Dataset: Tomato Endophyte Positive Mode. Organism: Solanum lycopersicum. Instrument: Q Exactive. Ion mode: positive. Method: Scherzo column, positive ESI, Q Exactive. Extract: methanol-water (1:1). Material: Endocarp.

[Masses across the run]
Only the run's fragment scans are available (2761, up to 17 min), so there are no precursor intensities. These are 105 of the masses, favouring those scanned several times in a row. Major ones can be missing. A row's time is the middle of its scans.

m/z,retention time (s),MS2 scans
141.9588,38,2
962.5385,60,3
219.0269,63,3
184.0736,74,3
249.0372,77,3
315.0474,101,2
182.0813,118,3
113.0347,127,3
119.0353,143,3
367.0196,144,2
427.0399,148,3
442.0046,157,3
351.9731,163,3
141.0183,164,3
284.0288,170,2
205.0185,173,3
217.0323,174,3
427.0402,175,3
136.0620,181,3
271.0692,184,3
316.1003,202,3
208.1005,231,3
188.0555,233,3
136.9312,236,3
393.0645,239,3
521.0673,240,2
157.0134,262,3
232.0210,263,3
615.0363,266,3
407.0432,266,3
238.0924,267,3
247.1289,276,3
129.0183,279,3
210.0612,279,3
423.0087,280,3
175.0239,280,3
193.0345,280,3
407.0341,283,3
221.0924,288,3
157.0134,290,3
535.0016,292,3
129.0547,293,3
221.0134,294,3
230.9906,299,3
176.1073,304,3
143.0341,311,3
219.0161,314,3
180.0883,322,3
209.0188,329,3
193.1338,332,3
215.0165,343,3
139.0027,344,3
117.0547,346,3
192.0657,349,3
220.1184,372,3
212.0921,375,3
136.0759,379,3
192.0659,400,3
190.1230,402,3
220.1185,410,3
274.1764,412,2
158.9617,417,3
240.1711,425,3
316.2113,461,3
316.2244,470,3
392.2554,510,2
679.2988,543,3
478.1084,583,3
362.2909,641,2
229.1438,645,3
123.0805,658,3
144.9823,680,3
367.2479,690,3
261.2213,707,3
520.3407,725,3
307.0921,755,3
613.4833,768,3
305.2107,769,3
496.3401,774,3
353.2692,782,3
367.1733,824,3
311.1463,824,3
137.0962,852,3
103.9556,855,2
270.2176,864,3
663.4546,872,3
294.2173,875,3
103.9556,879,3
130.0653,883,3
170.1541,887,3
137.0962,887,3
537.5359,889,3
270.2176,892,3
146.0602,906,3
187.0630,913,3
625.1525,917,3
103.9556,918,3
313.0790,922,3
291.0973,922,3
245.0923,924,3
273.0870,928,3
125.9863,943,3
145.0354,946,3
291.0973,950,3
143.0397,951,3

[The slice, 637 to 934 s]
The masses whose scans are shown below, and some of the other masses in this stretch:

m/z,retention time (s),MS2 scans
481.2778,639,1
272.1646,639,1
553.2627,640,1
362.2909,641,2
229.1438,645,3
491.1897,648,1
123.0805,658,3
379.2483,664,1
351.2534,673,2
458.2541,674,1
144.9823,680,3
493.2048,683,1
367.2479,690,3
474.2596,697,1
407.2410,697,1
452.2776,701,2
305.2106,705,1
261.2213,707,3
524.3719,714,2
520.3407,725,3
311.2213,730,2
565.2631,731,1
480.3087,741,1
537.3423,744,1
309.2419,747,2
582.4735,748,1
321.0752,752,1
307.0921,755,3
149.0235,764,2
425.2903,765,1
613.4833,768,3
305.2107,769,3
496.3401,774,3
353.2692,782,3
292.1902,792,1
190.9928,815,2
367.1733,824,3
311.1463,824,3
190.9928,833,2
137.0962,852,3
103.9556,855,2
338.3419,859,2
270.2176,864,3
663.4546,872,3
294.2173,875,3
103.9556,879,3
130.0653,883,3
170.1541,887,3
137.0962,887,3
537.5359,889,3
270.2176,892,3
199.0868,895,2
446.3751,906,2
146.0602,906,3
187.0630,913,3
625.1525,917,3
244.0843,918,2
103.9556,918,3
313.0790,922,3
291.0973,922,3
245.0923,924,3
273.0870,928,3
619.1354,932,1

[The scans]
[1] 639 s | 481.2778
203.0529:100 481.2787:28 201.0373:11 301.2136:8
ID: C24H42NaO8+; most likely C24H42O8 as [M+Na]+. No structure assigned.
Peaks:
  201.0373: C6H10NaO6+
  203.0529: C6H12NaO6+
  301.2136: C18H30NaO2+ loss of C6H12O6
  481.2787: precursor

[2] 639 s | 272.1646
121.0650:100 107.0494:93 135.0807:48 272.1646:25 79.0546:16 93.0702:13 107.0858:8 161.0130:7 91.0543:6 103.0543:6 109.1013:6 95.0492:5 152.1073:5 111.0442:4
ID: The ion is C17H22NO2+. Likely class: Phenols.
Peaks:
  79.0546: C6H7+ loss of C11H15NO2
  91.0543: C7H7+ loss of C10H15NO2
  93.0702: C7H9+ loss of C10H13NO2
  95.0492: C6H7O+ loss of C11H15NO
  103.0543: C8H7+ loss of C9H15NO2
  107.0494: C7H7O+ loss of C10H15NO
  107.0858: C8H11+ loss of C9H11NO2
  109.1013: C8H13+ loss of C9H9NO2
  111.0442: C6H7O2+ loss of C11H15N
  121.0650: C8H9O+ loss of C9H13NO
  135.0807: C9H11O+ loss of C8H11NO
  152.1073: C9H14NO+ loss of C8H8O
  272.1646: precursor

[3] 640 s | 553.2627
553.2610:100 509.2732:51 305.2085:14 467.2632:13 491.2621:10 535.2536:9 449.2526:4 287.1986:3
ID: C26H42NaO11+; most likely C26H42O11 as [M+Na]+. No structure assigned.
Peaks:
  287.1986: C17H28NaO2+
  305.2085: C17H30NaO3+
  467.2632: C23H40NaO8+ loss of C3H2O3
  491.2621: C25H40NaO8+ loss of CH2O3
  509.2732: C25H42NaO9+ loss of CO2
  535.2536: C26H40NaO10+ loss of H2O
  553.2610: precursor

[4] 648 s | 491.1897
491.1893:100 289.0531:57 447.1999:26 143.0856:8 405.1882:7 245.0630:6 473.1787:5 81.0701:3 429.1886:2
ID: C23H32NaO10+; most likely C23H32O10 as [M+Na]+. No structure assigned.
Peaks:
  81.0701: C6H9+
  143.0856: C11H11+
  245.0630: C8H14NaO7+
  289.0531: C9H14NaO9+
  405.1882: C20H30NaO7+ loss of C3H2O3
  429.1886: C22H30NaO7+ loss of CH2O3
  447.1999: C22H32NaO8+ loss of CO2
  473.1787: C23H30NaO9+ loss of H2O
  491.1893: precursor

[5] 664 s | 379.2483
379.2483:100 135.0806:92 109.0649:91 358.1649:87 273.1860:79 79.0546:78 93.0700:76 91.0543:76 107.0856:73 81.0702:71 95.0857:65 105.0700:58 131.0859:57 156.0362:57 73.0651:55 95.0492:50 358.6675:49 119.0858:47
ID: The ion is C22H35O5+.
Peaks:
  73.0651: C4H9O+
  79.0546: C6H7+
  81.0702: C6H9+
  91.0543: C7H7+
  93.0700: C7H9+
  95.0492: C6H7O+
  95.0857: C7H11+
  105.0700: C8H9+
  107.0856: C8H11+
  109.0649: C7H9O+
  119.0858: C9H11+
  131.0859: C10H11+
  135.0806: C9H11O+
  273.1860: C18H25O2+ loss of C4H10O3
  379.2483: precursor

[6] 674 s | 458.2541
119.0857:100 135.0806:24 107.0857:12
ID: Formula candidates: C26H36NO6+, score 0.88. Assuming C26H36NO6+: assigned ions: 135.0806 C9H11O+, 119.0857 C9H11+, 107.0857 C8H11+.

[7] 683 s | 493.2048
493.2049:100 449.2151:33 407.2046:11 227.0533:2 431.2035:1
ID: C23H34NaO10+; most likely C23H34O10 as [M+Na]+. No structure assigned.
Peaks:
  227.0533: C8H12NaO6+
  407.2046: C20H32NaO7+ loss of C3H2O3
  431.2035: C22H32NaO7+ loss of CH2O3
  449.2151: C22H34NaO8+ loss of CO2
  493.2049: precursor

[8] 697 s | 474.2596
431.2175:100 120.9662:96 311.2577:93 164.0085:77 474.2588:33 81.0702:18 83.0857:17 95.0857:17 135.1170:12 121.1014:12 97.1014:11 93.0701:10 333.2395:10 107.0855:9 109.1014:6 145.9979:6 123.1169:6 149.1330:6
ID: C21H42NNaO7P+; most likely C21H42NO7P as [M+Na]+. No structure assigned. Likely class: Glycerophospholipids.
Peaks:
  81.0702: C6H9+
  83.0857: C6H11+
  93.0701: C7H9+
  95.0857: C7H11+
  97.1014: C7H13+
  107.0855: C8H11+
  109.1014: C8H13+
  121.1014: C9H13+
  123.1169: C9H15+
  135.1170: C10H15+
  145.9979: C2H6NNaO3P+
  149.1330: C11H17+
  164.0085: C2H8NNaO4P+
  333.2395: C19H34NaO3+ loss of C2H8NO4P
  431.2175: C19H37NaO7P+ loss of C2H5N
  474.2588: precursor

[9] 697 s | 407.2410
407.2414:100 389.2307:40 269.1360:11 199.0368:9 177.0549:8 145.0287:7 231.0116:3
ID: C21H36NaO6+; most likely C21H36O6 as [M+Na]+. No structure assigned.
Peaks:
  145.0287: C9H5O2+
  177.0549: C10H9O3+
  269.1360: C12H22NaO5+ loss of C9H14O
  389.2307: C21H34NaO5+ loss of H2O
  407.2414: precursor

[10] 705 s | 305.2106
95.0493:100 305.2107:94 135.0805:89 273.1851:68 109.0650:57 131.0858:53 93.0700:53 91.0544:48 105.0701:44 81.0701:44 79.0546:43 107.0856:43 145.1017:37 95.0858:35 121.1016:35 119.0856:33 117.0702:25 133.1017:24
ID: The ion is C19H29O3+.
Peaks:
  79.0546: C6H7+
  81.0701: C6H9+
  91.0544: C7H7+
  93.0700: C7H9+
  95.0493: C6H7O+
  95.0858: C7H11+
  105.0701: C8H9+
  107.0856: C8H11+ loss of C11H18O3
  109.0650: C7H9O+ loss of C12H20O2
  117.0702: C9H9+ loss of C10H20O3
  119.0856: C9H11+ loss of C10H18O3
  121.1016: C9H13+ loss of C10H16O3
  131.0858: C10H11+ loss of C9H18O3
  133.1017: C10H13+ loss of C9H16O3
  135.0805: C9H11O+ loss of C10H18O2
  145.1017: C11H13+ loss of C8H16O3
  273.1851: C18H25O2+ loss of CH4O
  305.2107: precursor
Ranked candidates for C19H28O3 [M+H]+:
  CCC#CCC1C(=O)C=CC1CCCCCCCC(=O)OC 10%
  methyl 12-hexa-1,3-dienoxydodeca-6,9,11-trienoate, CCC=CC=COC=CC=CCC=CCCCCC(=O)OC 4%
  none of these 86%

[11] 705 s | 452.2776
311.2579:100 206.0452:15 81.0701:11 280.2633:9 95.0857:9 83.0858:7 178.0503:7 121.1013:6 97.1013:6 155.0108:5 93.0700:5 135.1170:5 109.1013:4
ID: Comes out with scan 8, and together they fit one molecule, C21H42NO7P, as [M+Na]+ there and [M+H]+ here. Lipid: LPE 16:1 (C21H42NO7P, [M+H]+).
Peaks:
  81.0701: C6H9+
  83.0858: C6H11+
  93.0700: C7H9+
  95.0857: C7H11+
  97.1013: C7H13+
  109.1013: C8H13+
  121.1013: C9H13+
  135.1170: C10H15+
  155.0108: C3H8O5P+
  178.0503: C9H8NO3+
  280.2633: C18H34NO+ loss of C3H9O6P
  311.2579: C19H35O3+ loss of C2H8NO4P

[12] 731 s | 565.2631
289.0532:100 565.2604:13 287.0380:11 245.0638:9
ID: Formula candidates: C27H42NaO11+, score 0.53. The first would be C27H42O11 as [M+Na]+. Assuming C27H42NaO11+: assigned ions: 289.0532 C9H14NaO9+, 287.0380 C9H12NaO9+, 245.0638 C8H14NaO7+.

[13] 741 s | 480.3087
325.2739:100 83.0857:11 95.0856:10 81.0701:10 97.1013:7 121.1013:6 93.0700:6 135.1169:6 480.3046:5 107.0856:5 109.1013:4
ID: The ion is C23H47NO7P+.
Peaks:
  81.0701: C6H9+
  83.0857: C6H11+
  93.0700: C7H9+
  95.0856: C7H11+
  97.1013: C7H13+
  107.0856: C8H11+
  109.1013: C8H13+
  121.1013: C9H13+
  135.1169: C10H15+
  325.2739: C20H37O3+ loss of C3H10NO4P
  480.3046: precursor

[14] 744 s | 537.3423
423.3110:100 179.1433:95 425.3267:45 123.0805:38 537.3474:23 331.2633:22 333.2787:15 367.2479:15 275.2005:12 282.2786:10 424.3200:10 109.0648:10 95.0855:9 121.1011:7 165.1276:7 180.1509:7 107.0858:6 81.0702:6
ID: The ion is C30H49O8+.
Peaks:
  81.0702: C6H9+
  95.0855: C7H11+
  107.0858: C8H11+
  109.0648: C7H9O+
  121.1011: C9H13+
  123.0805: C8H11O+
  165.1276: C11H17O+
  179.1433: C12H19O+
  275.2005: C18H27O2+
  331.2633: C22H35O2+
  333.2787: C22H37O2+
  367.2479: C21H35O5+ loss of C9H14O3
  423.3110: C25H43O5+ loss of C5H6O3
  425.3267: C25H45O5+ loss of C5H4O3
  537.3474: precursor

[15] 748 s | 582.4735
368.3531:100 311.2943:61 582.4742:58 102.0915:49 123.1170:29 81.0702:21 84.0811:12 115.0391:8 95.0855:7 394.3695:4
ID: The ion is C34H64NO6+.
Peaks:
  81.0702: C6H9+
  84.0811: C5H10N+
  95.0855: C7H11+
  102.0915: C5H12NO+
  115.0391: C5H7O3+
  123.1170: C9H15+
  311.2943: C20H39O2+
  368.3531: C23H46NO2+
  394.3695: C25H48NO2+ loss of C9H16O4
  582.4742: precursor

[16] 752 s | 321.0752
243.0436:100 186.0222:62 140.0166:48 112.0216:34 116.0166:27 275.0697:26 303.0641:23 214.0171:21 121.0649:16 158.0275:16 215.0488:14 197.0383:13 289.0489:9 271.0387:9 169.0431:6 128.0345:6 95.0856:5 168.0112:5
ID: C11H17N2O7S+; most likely C11H16N2O7S as [M+H]+. No structure assigned.
Peaks:
  95.0856: C7H11+
  112.0216: C5H6NS+
  116.0166: C4H6NOS+
  121.0649: C8H9O+
  128.0345: C5H6NO3+ loss of C6H11NO4S
  140.0166: C6H6NOS+ loss of C5H11NO6
  158.0275: C6H8NO2S+ loss of C5H9NO5
  168.0112: C7H6NO2S+ loss of C4H11NO5
  169.0431: C7H9N2OS+ loss of C4H8O6
  186.0222: C7H8NO3S+ loss of C4H9NO4
  197.0383: C8H9N2O2S+ loss of C3H8O5
  214.0171: C8H8NO4S+ loss of C3H9NO3
  215.0488: C8H11N2O3S+ loss of C3H6O4
  243.0436: C9H11N2O4S+ loss of C2H6O3
  271.0387: C10H11N2O5S+
  275.0697: C10H15N2O5S+ loss of CH2O2
  289.0489: C10H13N2O6S+ loss of CH4O
  303.0641: C11H15N2O6S+ loss of H2O

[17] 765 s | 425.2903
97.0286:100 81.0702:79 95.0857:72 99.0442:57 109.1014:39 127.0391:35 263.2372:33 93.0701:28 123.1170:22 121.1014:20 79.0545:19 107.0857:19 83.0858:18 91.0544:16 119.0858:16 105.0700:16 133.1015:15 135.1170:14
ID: The ion is C24H41O6+.
Peaks:
  79.0545: C6H7+
  81.0702: C6H9+
  83.0858: C6H11+
  91.0544: C7H7+
  93.0701: C7H9+
  95.0857: C7H11+
  97.0286: C5H5O2+
  99.0442: C5H7O2+
  105.0700: C8H9+
  107.0857: C8H11+
  109.1014: C8H13+
  119.0858: C9H11+
  121.1014: C9H13+
  123.1170: C9H15+
  127.0391: C6H7O3+
  133.1015: C10H13+
  135.1170: C10H15+
  263.2372: C18H31O+ loss of C6H10O5

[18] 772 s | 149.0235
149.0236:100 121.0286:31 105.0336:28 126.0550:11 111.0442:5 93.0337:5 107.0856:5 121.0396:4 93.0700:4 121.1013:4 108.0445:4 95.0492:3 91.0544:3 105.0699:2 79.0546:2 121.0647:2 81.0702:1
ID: The ion is C8H5O3+.
Peaks:
  93.0337: C6H5O+ loss of C2O2
  105.0336: C7H5O+ loss of CO2
  121.0286: C7H5O2+ loss of CO
  149.0236: precursor

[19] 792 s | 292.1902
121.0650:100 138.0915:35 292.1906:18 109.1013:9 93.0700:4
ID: C17H26NO3+; most likely C17H25NO3 as [M+H]+. No structure assigned.
Peaks:
  93.0700: C7H9+ loss of C10H17NO3
  109.1013: C8H13+ loss of C9H13NO3
  121.0650: C8H9O+ loss of C9H17NO2
  138.0915: C8H12NO+ loss of C9H14O2
  292.1906: precursor
Ranked candidates for C17H25NO3 [M+H]+:
  N-[2-(4-hydroxyphenyl)ethyl]-3-oxononanamide, CCCCCCC(=O)CC(=O)NCCc1ccc(O)cc1 36%
  CC(=O)CCCCCCC(=O)NCCc1ccc(O)cc1 (in silico) 3%
  none of these 61%

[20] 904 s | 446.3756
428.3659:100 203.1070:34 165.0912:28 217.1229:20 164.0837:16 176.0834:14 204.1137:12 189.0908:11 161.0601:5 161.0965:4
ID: Formula candidates: C27H48N3O2+, score 0.82. The first would be C27H47N3O2 as [M+H]+. Assuming C27H48N3O2+: assigned ions: 428.3659 C27H46N3O+, 217.1229 C14H17O2+, 204.1137 C11H14N3O+, 203.1070 C13H15O2+, 189.0908 C12H13O2+, 165.0912 C10H13O2+, 161.0965 C11H13O+, 161.0601 C10H9O2+. Neutral losses: H2O to 428.3659.

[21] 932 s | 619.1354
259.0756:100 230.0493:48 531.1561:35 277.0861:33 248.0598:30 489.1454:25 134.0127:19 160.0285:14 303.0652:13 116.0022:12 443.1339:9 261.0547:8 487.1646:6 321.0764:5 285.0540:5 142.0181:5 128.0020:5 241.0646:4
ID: Formula candidates: C27H33Cl2O12+, score 0.09.

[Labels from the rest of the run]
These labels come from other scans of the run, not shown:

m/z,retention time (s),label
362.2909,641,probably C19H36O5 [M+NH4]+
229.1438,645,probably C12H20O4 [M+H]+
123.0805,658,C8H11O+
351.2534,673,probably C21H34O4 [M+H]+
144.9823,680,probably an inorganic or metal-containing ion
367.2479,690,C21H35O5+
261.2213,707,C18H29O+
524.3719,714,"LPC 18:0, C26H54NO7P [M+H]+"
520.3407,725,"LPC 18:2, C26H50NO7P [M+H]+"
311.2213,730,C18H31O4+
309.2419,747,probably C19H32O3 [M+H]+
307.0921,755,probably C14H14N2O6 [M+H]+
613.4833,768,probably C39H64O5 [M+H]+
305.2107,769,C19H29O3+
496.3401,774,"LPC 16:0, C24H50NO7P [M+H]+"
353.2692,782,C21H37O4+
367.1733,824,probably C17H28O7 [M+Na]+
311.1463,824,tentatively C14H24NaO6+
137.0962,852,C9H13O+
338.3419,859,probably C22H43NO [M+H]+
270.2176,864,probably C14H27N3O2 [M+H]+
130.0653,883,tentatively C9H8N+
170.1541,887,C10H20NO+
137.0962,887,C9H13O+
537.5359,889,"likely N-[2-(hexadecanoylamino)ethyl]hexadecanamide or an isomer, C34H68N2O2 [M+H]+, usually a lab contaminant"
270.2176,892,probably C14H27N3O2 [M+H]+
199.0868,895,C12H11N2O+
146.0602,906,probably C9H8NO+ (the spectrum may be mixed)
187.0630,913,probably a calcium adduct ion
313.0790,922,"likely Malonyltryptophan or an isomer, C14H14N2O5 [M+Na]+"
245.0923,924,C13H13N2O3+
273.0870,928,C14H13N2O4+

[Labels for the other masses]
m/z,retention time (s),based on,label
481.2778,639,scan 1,probably C24H42O8 [M+Na]+
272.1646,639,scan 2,C17H22NO2+
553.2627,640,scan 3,probably C26H42O11 [M+Na]+
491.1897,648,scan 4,probably C23H32O10 [M+Na]+
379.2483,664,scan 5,C22H35O5+
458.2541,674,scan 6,unknown
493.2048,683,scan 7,probably C23H34O10 [M+Na]+
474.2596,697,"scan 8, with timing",probably [M+Na]+ of the molecule that gives 452.2776 (LPE 16:1)
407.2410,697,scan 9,probably C21H36O6 [M+Na]+
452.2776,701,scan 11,"LPE 16:1, C21H42NO7P [M+H]+"
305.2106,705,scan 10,C19H29O3+
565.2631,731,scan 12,unknown
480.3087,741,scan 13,C23H47NO7P+
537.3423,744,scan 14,C30H49O8+
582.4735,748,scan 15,C34H64NO6+
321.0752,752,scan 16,probably C11H16N2O7S [M+H]+
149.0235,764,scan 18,C8H5O3+
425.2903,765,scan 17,C24H41O6+
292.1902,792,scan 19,probably C17H25NO3 [M+H]+
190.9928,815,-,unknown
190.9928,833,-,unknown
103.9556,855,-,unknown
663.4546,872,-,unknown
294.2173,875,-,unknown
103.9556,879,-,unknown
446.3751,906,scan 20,unknown
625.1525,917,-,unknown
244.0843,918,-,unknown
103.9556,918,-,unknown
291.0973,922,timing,probably [M+H]+ of the molecule that gives 313.0790 (likely Malonyltryptophan or an isomer)
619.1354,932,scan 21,unknown

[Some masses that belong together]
- At 701 s, 2 masses probably come from one molecule, LPE 16:1 (C21H42NO7P): 452.2776 [M+H]+ and 474.2596 [M+Na]+.
- At 922 s, 2 masses probably come from one molecule, likely Malonyltryptophan or an isomer (C14H14N2O5): 313.0790 [M+Na]+ and 291.0973 [M+H]+.